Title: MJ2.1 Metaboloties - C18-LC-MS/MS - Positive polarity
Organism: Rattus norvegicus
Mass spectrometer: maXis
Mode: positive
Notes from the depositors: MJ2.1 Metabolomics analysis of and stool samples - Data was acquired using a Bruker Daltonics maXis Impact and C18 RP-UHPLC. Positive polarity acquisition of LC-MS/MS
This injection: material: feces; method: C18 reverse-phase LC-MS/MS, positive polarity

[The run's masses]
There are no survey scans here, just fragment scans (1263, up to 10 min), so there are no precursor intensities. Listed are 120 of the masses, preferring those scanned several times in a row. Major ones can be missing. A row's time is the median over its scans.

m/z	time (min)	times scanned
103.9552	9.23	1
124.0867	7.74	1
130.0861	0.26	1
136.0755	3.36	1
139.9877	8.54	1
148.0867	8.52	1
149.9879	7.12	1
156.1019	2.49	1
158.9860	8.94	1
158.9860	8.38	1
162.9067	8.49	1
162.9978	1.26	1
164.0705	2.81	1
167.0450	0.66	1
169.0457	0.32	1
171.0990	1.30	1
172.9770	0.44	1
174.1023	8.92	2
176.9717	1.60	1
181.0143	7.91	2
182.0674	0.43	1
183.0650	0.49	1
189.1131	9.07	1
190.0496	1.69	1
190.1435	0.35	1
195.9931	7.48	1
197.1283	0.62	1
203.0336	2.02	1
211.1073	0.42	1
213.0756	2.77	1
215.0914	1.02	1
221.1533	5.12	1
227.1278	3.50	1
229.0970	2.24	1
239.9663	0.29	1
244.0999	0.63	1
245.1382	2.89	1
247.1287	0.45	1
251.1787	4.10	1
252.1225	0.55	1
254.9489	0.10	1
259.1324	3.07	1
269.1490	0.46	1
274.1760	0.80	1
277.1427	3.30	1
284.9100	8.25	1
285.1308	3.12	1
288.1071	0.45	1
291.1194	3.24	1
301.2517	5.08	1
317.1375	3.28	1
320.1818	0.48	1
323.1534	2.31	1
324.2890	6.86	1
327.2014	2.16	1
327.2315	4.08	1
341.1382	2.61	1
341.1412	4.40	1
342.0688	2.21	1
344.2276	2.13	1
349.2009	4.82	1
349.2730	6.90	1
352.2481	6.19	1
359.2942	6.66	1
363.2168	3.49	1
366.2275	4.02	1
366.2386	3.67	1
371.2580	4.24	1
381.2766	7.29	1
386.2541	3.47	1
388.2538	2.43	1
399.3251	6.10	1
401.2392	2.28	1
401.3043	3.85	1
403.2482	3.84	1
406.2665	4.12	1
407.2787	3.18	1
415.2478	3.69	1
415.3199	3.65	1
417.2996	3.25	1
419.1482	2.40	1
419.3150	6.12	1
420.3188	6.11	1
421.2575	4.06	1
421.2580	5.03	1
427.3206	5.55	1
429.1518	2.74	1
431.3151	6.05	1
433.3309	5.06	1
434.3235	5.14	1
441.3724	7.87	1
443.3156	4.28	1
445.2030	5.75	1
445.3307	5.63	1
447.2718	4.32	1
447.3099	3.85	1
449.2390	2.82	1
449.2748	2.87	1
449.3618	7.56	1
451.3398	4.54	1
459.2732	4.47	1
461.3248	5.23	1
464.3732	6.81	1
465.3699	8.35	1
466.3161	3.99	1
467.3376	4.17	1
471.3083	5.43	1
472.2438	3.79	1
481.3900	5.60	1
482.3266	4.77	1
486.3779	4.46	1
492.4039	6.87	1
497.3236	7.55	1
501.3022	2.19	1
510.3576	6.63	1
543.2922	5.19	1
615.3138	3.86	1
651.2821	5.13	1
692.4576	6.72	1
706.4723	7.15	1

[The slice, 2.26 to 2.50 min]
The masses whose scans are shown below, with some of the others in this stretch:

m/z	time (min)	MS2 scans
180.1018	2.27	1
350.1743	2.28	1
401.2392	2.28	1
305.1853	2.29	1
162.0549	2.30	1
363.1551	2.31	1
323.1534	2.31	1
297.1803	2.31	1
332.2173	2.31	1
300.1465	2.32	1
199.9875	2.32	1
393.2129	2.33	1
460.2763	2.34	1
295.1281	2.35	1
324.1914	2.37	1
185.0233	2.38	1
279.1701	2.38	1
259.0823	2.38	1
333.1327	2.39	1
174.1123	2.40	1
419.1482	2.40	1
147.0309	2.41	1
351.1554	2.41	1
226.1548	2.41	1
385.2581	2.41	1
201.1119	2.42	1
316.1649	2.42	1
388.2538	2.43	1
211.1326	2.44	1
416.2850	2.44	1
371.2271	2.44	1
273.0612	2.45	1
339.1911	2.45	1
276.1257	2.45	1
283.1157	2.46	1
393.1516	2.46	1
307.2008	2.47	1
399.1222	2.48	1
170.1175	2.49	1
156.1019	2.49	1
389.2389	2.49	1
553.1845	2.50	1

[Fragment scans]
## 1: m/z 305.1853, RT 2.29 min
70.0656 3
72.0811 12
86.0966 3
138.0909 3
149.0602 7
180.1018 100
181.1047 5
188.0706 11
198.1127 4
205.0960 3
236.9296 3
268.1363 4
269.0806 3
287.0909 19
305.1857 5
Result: Tentative composition C17H25N2O3+. Confidence 0.70.
Peak formulas, by exact mass: m/z 305.1857 precursor | m/z 188.0706 C11H10NO2+ | m/z 180.1018 C10H14NO2+ | m/z 149.0602 C9H9O2+ | m/z 72.0811 C4H10N+

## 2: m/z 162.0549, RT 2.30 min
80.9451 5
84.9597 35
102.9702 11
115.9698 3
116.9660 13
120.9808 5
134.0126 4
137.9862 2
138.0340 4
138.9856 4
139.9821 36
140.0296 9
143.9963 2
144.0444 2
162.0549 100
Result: Probably not a sample metabolite as such: magnesium adduct ion, MgC3H12N3OS+. Confidence 0.56.

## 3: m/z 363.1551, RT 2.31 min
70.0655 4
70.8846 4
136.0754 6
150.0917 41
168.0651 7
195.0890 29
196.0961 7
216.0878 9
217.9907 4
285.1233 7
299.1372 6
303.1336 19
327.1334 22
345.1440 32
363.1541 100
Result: Tentative composition C18H23N2O6+. Another ion of the same compound would help confirm this. Confidence 0.60.
Peak formulas, by exact mass: m/z 363.1541 precursor | m/z 345.1440 C18H21N2O5+ loss of H2O | m/z 327.1334 C18H19N2O4+ loss of 2 H2O | m/z 303.1336 C16H19N2O4+ loss of C2H4O2 | m/z 299.1372 C14H21NO6+• | m/z 285.1233 C16H17N2O3+ loss of C2H6O3 | m/z 196.0961 C10H14NO3+ | m/z 195.0890 C10H13NO3+• | m/z 168.0651 C8H10NO3+ | m/z 150.0917 C9H12NO+ | m/z 136.0754 C8H10NO+ | m/z 70.0655 C4H8N+

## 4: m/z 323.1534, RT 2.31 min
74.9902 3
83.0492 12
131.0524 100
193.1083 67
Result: Tentative formulas, best first: C15H23N4O2S+ 0.73. If right, neutral C15H22N4O2S, [M+H]+. If C15H23N4O2S+: assigned ions: 193.1083 C9H13N4O+, 131.0524 C6H11OS+, 83.0492 C5H7O+.

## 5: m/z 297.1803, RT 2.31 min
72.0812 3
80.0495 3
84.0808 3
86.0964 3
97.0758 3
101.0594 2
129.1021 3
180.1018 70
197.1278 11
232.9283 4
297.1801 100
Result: Likely formula C15H24N2O4 ([M+H]+, ion C15H25N2O4+). This scan alone may not settle the call. Confidence 0.79.
Peak formulas, by exact mass: m/z 297.1801 precursor | m/z 197.1278 C10H17N2O2+ | m/z 180.1018 C10H14NO2+ | m/z 129.1021 C6H13N2O+ | m/z 84.0808 C5H10N+ | m/z 80.0495 C5H6N+

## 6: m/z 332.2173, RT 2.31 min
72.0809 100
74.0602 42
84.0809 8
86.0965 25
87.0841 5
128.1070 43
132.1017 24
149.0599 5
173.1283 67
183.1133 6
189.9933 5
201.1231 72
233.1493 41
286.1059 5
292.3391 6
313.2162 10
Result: Likely formula C15H29N3O5 ([M+H]+, ion C15H30N3O5+). Confidence 0.99. Likely class: Polypeptides.
Ranked candidates for C15H29N3O5 [M+H]+: Val-Thr-Leu, CC(C)CC(NC(=O)C(NC(=O)C(N)C(C)C)C(C)O)C(=O)O (0.16) | Val-Thr-Ile, CCC(C)C(NC(=O)C(NC(=O)C(N)C(C)C)C(C)O)C(=O)O (0.06) | not listed (0.78)
Peak formulas, by exact mass: m/z 233.1493 C10H21N2O4+ loss of C5H9NO | m/z 201.1231 C9H17N2O3+ | m/z 183.1133 C9H15N2O2+ | m/z 173.1283 C8H17N2O2+ | m/z 149.0599 C9H9O2+ | m/z 132.1017 C6H14NO2+ | m/z 128.1070 C7H14NO+ | m/z 86.0965 C5H12N+ | m/z 84.0809 C5H10N+ | m/z 74.0602 C3H8NO+ | m/z 72.0809 C4H10N+

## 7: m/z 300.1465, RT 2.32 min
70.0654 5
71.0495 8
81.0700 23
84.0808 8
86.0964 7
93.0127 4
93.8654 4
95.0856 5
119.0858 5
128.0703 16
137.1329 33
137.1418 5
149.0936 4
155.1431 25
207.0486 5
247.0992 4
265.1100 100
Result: Tentative composition C11H26NO6S+. Confidence 0.73.
Peak formulas, by exact mass: m/z 265.1100 C11H21O5S+ loss of H2O + NH3 | m/z 247.0992 C11H19O4S+ loss of 2 H2O + NH3 | m/z 155.1431 C10H19O+ | m/z 137.1329 C10H17+ | m/z 119.0858 C9H11+ | m/z 95.0856 C7H11+ | m/z 81.0700 C6H9+ | m/z 71.0495 C4H7O+

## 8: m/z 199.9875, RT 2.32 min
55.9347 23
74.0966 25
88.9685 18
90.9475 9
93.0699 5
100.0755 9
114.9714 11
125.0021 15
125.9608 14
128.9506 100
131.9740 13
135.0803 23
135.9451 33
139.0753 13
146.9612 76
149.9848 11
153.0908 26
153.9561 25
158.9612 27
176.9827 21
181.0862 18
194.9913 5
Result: Reads as inorganic or metal-containing ion. Confidence 0.80.

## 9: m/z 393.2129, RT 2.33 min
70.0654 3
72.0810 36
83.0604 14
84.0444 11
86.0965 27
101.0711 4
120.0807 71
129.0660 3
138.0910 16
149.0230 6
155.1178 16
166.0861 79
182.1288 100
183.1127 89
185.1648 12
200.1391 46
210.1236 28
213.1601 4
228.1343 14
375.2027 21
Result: [M+H]+ of C19H28N4O5; a weak lead is Gln-Val-Phe, CC(C)C(NC(=O)C(N)CCC(N)=O)C(=O)NC(Cc1ccccc1)C(=O)O or something close to it. Confidence 0.51. Likely class: Polypeptides.
Peak formulas, by exact mass: m/z 375.2027 C19H27N4O4+ loss of H2O | m/z 228.1343 C10H18N3O3+ | m/z 213.1601 C11H21N2O2+ | m/z 210.1236 C10H16N3O2+ | m/z 200.1391 C9H18N3O2+ | m/z 185.1648 C10H21N2O+ | m/z 183.1127 C9H15N2O2+ | m/z 182.1288 C9H16N3O+ | m/z 166.0861 C9H12NO2+ | m/z 155.1178 C8H15N2O+ | m/z 149.0230 C8H5O3+ | m/z 138.0910 C8H12NO+ | m/z 120.0807 C8H10N+ | m/z 101.0711 C4H9N2O+ | m/z 86.0965 C5H12N+ | m/z 84.0444 C4H6NO+ | m/z 83.0604 C4H7N2+ | m/z 72.0810 C4H10N+

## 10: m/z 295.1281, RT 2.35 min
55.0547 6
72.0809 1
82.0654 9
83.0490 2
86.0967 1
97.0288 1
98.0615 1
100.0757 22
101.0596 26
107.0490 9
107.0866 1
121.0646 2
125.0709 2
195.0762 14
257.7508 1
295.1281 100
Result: Tentative composition C14H19N2O5+. Confidence 0.69.
Peak formulas, by exact mass: m/z 295.1281 precursor | m/z 195.0762 C9H11N2O3+ | m/z 125.0709 C6H9N2O+ | m/z 121.0646 C8H9O+ | m/z 107.0490 C7H7O+ | m/z 101.0596 C5H9O2+ | m/z 100.0757 C5H10NO+ | m/z 97.0288 C5H5O2+ | m/z 86.0967 C5H12N+ | m/z 83.0490 C5H7O+ | m/z 82.0654 C5H8N+ | m/z 72.0809 C4H10N+ | m/z 55.0547 C4H7+

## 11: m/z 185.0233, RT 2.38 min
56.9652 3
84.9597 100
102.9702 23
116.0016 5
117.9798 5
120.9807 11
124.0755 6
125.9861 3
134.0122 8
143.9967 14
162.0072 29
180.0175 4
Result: Probably not a sample metabolite as such: calcium adduct ion, CaC5H9N2O3+. Confidence 0.93.

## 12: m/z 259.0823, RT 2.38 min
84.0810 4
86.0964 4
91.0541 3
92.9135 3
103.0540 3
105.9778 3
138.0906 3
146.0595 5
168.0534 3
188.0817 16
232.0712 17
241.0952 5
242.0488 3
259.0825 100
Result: Likely formula C12H10N4O3 ([M+H]+, ion C12H11N4O3+). Confidence 0.91. Likely class: Pteridines and derivatives. This scan alone may not settle the call.
Ranked candidates for C12H10N4O3 [M+H]+: 8-methoxy-7-methyl-1H-benzo[g]pteridine-2,4-dione, COc1cc2nc3[nH]c(=O)[nH]c(=O)c3nc2cc1C (0.09) | 11-hydroxylumichrome, Cc1cc2nc3[nH]c(=O)[nH]c(=O)c3nc2cc1CO (0.06) | not listed (0.85)
Peak formulas, by exact mass: m/z 259.0825 precursor | m/z 232.0712 C11H10N3O3+ loss of HCN | m/z 188.0817 C10H10N3O+ loss of C2HNO2 | m/z 168.0534 C7H8N2O3+• | m/z 146.0595 C9H8NO+ | m/z 103.0540 C8H7+ | m/z 91.0541 C7H7+

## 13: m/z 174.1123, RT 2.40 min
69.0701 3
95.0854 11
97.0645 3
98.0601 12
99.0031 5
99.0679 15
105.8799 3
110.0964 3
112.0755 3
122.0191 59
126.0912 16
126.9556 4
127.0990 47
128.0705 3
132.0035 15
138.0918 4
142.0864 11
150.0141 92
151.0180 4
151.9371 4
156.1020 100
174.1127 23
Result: Likely formula C8H15NO3 ([M+H]+, ion C8H16NO3+). Confidence 0.77.
Peak formulas, by exact mass: m/z 174.1127 precursor | m/z 156.1020 C8H14NO2+ loss of H2O | m/z 142.0864 C7H12NO2+ loss of CH4O | m/z 138.0918 C8H12NO+ loss of 2 H2O | m/z 126.0912 C7H12NO+ loss of CH4O2 | m/z 98.0601 C5H8NO+ loss of C3H8O2 | m/z 95.0854 C7H11+ loss of CH5NO3

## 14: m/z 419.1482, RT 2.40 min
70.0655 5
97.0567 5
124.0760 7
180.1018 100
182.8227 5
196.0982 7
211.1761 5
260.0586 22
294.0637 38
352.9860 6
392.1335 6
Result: Fragments with one fitting formula: 124.0760 C7H10NO+, 70.0655 C4H8N+.

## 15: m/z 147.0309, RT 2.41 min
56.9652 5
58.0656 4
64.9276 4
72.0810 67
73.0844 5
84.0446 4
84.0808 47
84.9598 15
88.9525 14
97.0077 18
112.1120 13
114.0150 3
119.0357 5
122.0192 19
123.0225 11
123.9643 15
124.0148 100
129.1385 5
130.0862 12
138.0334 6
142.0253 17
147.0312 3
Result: Unknown.

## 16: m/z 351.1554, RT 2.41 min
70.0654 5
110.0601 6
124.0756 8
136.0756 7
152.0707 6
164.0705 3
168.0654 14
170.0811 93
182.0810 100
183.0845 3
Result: Fragments with one fitting formula: 170.0811 C8H12NO3+, 168.0654 C8H10NO3+, 152.0707 C8H10NO2+, 136.0756 C8H10NO+, 124.0756 C7H10NO+, 110.0601 C6H8NO+, 70.0654 C4H8N+. Tentative formulas, best first: C17H23N2O6+ 0.24.

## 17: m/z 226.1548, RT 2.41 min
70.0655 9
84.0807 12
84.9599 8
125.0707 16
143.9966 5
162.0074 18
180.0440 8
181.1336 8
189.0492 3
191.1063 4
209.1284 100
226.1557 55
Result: Tentative composition C11H20N3O2+. Confidence 0.60.
Ranked candidates for C11H19N3O2 [M+H]+: NCCCCC1NC(=O)C2CCCN2C1=O (0.35) | not listed (0.65)
Peak formulas, by exact mass: m/z 226.1557 precursor | m/z 209.1284 C11H17N2O2+ loss of NH3 | m/z 181.1336 C10H17N2O+ loss of CH3NO | m/z 125.0707 C6H9N2O+ | m/z 84.0807 C5H10N+ | m/z 70.0655 C4H8N+

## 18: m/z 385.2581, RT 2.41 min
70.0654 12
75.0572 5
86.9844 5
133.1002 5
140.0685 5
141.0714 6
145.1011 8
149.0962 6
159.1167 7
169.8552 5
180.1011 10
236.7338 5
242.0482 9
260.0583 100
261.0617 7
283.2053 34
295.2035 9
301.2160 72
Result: Fragments with one fitting formula: 159.1167 C12H15+, 149.0962 C10H13O+, 145.1011 C11H13+, 70.0654 C4H8N+.

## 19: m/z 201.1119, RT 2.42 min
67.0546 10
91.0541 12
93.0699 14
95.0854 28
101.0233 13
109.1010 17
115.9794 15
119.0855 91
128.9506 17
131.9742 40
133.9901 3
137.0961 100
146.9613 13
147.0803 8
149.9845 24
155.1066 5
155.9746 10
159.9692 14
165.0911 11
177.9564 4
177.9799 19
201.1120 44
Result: Likely formula C10H16O4 ([M+H]+, ion C10H17O4+). Confidence 0.81.
Ranked candidates: 2-(cyclohexylmethyl)propanedioic acid, O=C(O)C(CC1CCCCC1)C(=O)O as [M+H]+ (0.07) | Hydroxysebacic acid, O=C(O)CCCCCCC(O)CC(=O)O as [M+H-H2O]+ (0.06) | not listed (0.87)
Peak formulas, by exact mass: m/z 201.1120 precursor | m/z 165.0911 C10H13O2+ loss of 2 H2O | m/z 155.1066 C9H15O2+ loss of CH2O2 | m/z 147.0803 C10H11O+ loss of 3 H2O | m/z 137.0961 C9H13O+ loss of CH2O2 + H2O | m/z 119.0855 C9H11+ | m/z 109.1010 C8H13+ loss of C2H4O4 | m/z 101.0233 C4H5O3+ | m/z 95.0854 C7H11+ | m/z 93.0699 C7H9+ | m/z 91.0541 C7H7+ | m/z 67.0546 C5H7+

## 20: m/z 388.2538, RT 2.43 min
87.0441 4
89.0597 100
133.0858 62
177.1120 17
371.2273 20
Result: [M+NH4]+ of C16H34O9; best candidate, uncertain: Octaethylene glycol, OCCOCCOCCOCCOCCOCCOCCOCCO. Confidence 0.53. Likely class: Organooxygen compounds.
Ranked candidates for C16H34O9 [M+NH4]+: Octaethylene glycol, OCCOCCOCCOCCOCCOCCOCCOCCO (0.53) | not listed (0.47)
Peak formulas, by exact mass: m/z 371.2273 C16H35O9+ loss of NH3 | m/z 177.1120 C8H17O4+ | m/z 133.0858 C6H13O3+ | m/z 89.0597 C4H9O2+

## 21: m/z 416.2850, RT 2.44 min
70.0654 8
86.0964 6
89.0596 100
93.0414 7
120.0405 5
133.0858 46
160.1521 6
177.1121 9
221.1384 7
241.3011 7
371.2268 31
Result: Likely formula C18H38O9 ([M+NH4]+, ion C18H42NO9+). Confidence 0.81.
Ranked candidates for C18H38O9 [M+NH4]+: 3,6,9,12,15,18,21,24-octaoxahexacosan-1-ol, CCOCCOCCOCCOCCOCCOCCOCCOCCO (0.41) | not listed (0.59)
Peak formulas, by exact mass: m/z 371.2268 C16H35O9+ loss of C2H7N | m/z 221.1384 C10H21O5+ | m/z 177.1121 C8H17O4+ | m/z 133.0858 C6H13O3+ | m/z 89.0596 C4H9O2+

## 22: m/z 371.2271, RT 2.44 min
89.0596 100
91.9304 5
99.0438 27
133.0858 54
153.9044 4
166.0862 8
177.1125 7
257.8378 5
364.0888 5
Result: Comes out with scan 20, and together they fit one molecule, C16H34O9, as [M+NH4]+ there and [M+H]+ here. Likely Octaethylene glycol, OCCOCCOCCOCCOCCOCCOCCOCCO (C16H34O9, [M+H]+). Confidence 0.89. Likely class: Organooxygen compounds.
Ranked candidates for C16H34O9 [M+H]+: Octaethylene glycol, OCCOCCOCCOCCOCCOCCOCCOCCO (0.89) | not listed (0.11)
Peak formulas, by exact mass: m/z 177.1125 C8H17O4+ | m/z 133.0858 C6H13O3+ | m/z 99.0438 C5H7O2+ | m/z 89.0596 C4H9O2+

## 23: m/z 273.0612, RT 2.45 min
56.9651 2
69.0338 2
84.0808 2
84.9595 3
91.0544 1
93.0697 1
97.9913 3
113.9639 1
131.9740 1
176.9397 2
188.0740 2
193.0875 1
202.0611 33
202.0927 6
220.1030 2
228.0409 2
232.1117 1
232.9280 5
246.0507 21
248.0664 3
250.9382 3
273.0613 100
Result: Reads as metal adduct ion. Confidence 0.52.

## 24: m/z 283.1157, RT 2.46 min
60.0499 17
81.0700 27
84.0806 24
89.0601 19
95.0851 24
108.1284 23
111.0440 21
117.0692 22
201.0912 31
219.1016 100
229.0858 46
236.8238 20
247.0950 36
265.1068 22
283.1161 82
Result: Precursor loses 2 H2O to 247.0950. Fragments with one fitting formula: 117.0692 C9H9+, 111.0440 C6H7O2+, 95.0851 C7H11+, 89.0601 C4H9O2+, 84.0806 C5H10N+, 81.0700 C6H9+. Often a marker: 89.0601 (polyethylene glycol unit), 84.0806 (lysine or pipecolate immonium); isomers are possible.

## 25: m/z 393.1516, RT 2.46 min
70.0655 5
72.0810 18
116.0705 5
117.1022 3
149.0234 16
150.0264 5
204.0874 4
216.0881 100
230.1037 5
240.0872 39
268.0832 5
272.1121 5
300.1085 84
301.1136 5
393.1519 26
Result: [M+H]+ of C16H20N6O6; best candidate, uncertain: COC(=O)NC(C(=O)OC)C(O)Cc1c(C)nc2n(C)c3nc[nH]c3c(=O)n12. Confidence 0.64. Likely class: Carboxylic acids and derivatives.
Ranked candidates for C16H20N6O6 [M+H]+: COC(=O)NC(C(=O)OC)C(O)Cc1c(C)nc2n(C)c3nc[nH]c3c(=O)n12 (0.64) | COC(=O)NC(CC(O)c1c(C)nc2n(C)c3nc[nH]c3c(=O)n12)C(=O)OC (in silico) (0.03) | not listed (0.33)
Peak formulas, by exact mass: m/z 393.1519 precursor | m/z 300.1085 C14H14N5O3+ loss of C2H7NO3 | m/z 272.1121 C12H18NO6+ | m/z 268.0832 C13H10N5O2+ | m/z 230.1037 C11H12N5O+ | m/z 216.0881 C10H10N5O+ | m/z 149.0234 C8H5O3+ | m/z 116.0705 C5H10NO2+ | m/z 72.0810 C4H10N+ | m/z 70.0655 C4H8N+

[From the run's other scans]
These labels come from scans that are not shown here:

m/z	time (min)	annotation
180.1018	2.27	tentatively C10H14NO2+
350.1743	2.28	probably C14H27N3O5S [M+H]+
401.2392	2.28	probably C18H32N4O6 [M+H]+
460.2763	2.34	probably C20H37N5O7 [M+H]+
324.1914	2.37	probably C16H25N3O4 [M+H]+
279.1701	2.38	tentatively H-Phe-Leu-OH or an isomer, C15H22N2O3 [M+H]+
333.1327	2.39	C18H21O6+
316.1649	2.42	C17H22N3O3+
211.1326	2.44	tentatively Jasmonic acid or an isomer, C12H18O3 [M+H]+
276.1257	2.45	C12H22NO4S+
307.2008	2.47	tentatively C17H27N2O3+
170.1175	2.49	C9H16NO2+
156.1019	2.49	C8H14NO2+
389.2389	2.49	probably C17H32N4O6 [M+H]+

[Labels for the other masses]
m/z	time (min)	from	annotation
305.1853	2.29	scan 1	tentatively C17H25N2O3+
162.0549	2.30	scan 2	probably a magnesium adduct ion
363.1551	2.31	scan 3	tentatively C18H23N2O6+
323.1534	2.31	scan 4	unassigned
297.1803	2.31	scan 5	probably C15H24N2O4 [M+H]+
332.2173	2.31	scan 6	probably C15H29N3O5 [M+H]+
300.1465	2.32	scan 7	tentatively C11H26NO6S+
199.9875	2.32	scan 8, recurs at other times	probably an inorganic or metal-containing ion (perhaps background, or a peak's tail)
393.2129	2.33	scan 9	tentatively Gln-Val-Phe or an isomer, C19H28N4O5 [M+H]+
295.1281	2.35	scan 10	tentatively C14H19N2O5+
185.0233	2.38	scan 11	probably a calcium adduct ion
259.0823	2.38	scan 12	probably C12H10N4O3 [M+H]+
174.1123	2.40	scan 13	probably C8H15NO3 [M+H]+
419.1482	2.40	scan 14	unassigned
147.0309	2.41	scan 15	unassigned
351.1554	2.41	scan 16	unassigned
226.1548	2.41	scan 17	tentatively C11H20N3O2+
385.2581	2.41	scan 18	unassigned
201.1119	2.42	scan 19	probably C10H16O4 [M+H]+
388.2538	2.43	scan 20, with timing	probably [M+NH4]+ of the molecule that gives 371.2271 (likely Octaethylene glycol), usually a lab contaminant
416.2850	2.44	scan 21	probably C18H38O9 [M+NH4]+
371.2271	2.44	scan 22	likely Octaethylene glycol, C16H34O9 [M+H]+, usually a lab contaminant
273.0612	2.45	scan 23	probably a metal adduct ion
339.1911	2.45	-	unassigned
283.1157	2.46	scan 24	unassigned
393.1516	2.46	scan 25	tentatively COC(=O)NC(C(=O)OC)C(O)Cc1c(C)nc2n(C)c3nc[nH]c3c(=O)n12, C16H20N6O6 [M+H]+
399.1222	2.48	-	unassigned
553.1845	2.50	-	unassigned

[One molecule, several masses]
- At 2.44 min, 2 masses probably come from one molecule, likely Octaethylene glycol (C16H34O9), usually a lab contaminant: 371.2271 [M+H]+ and 388.2538 [M+NH4]+.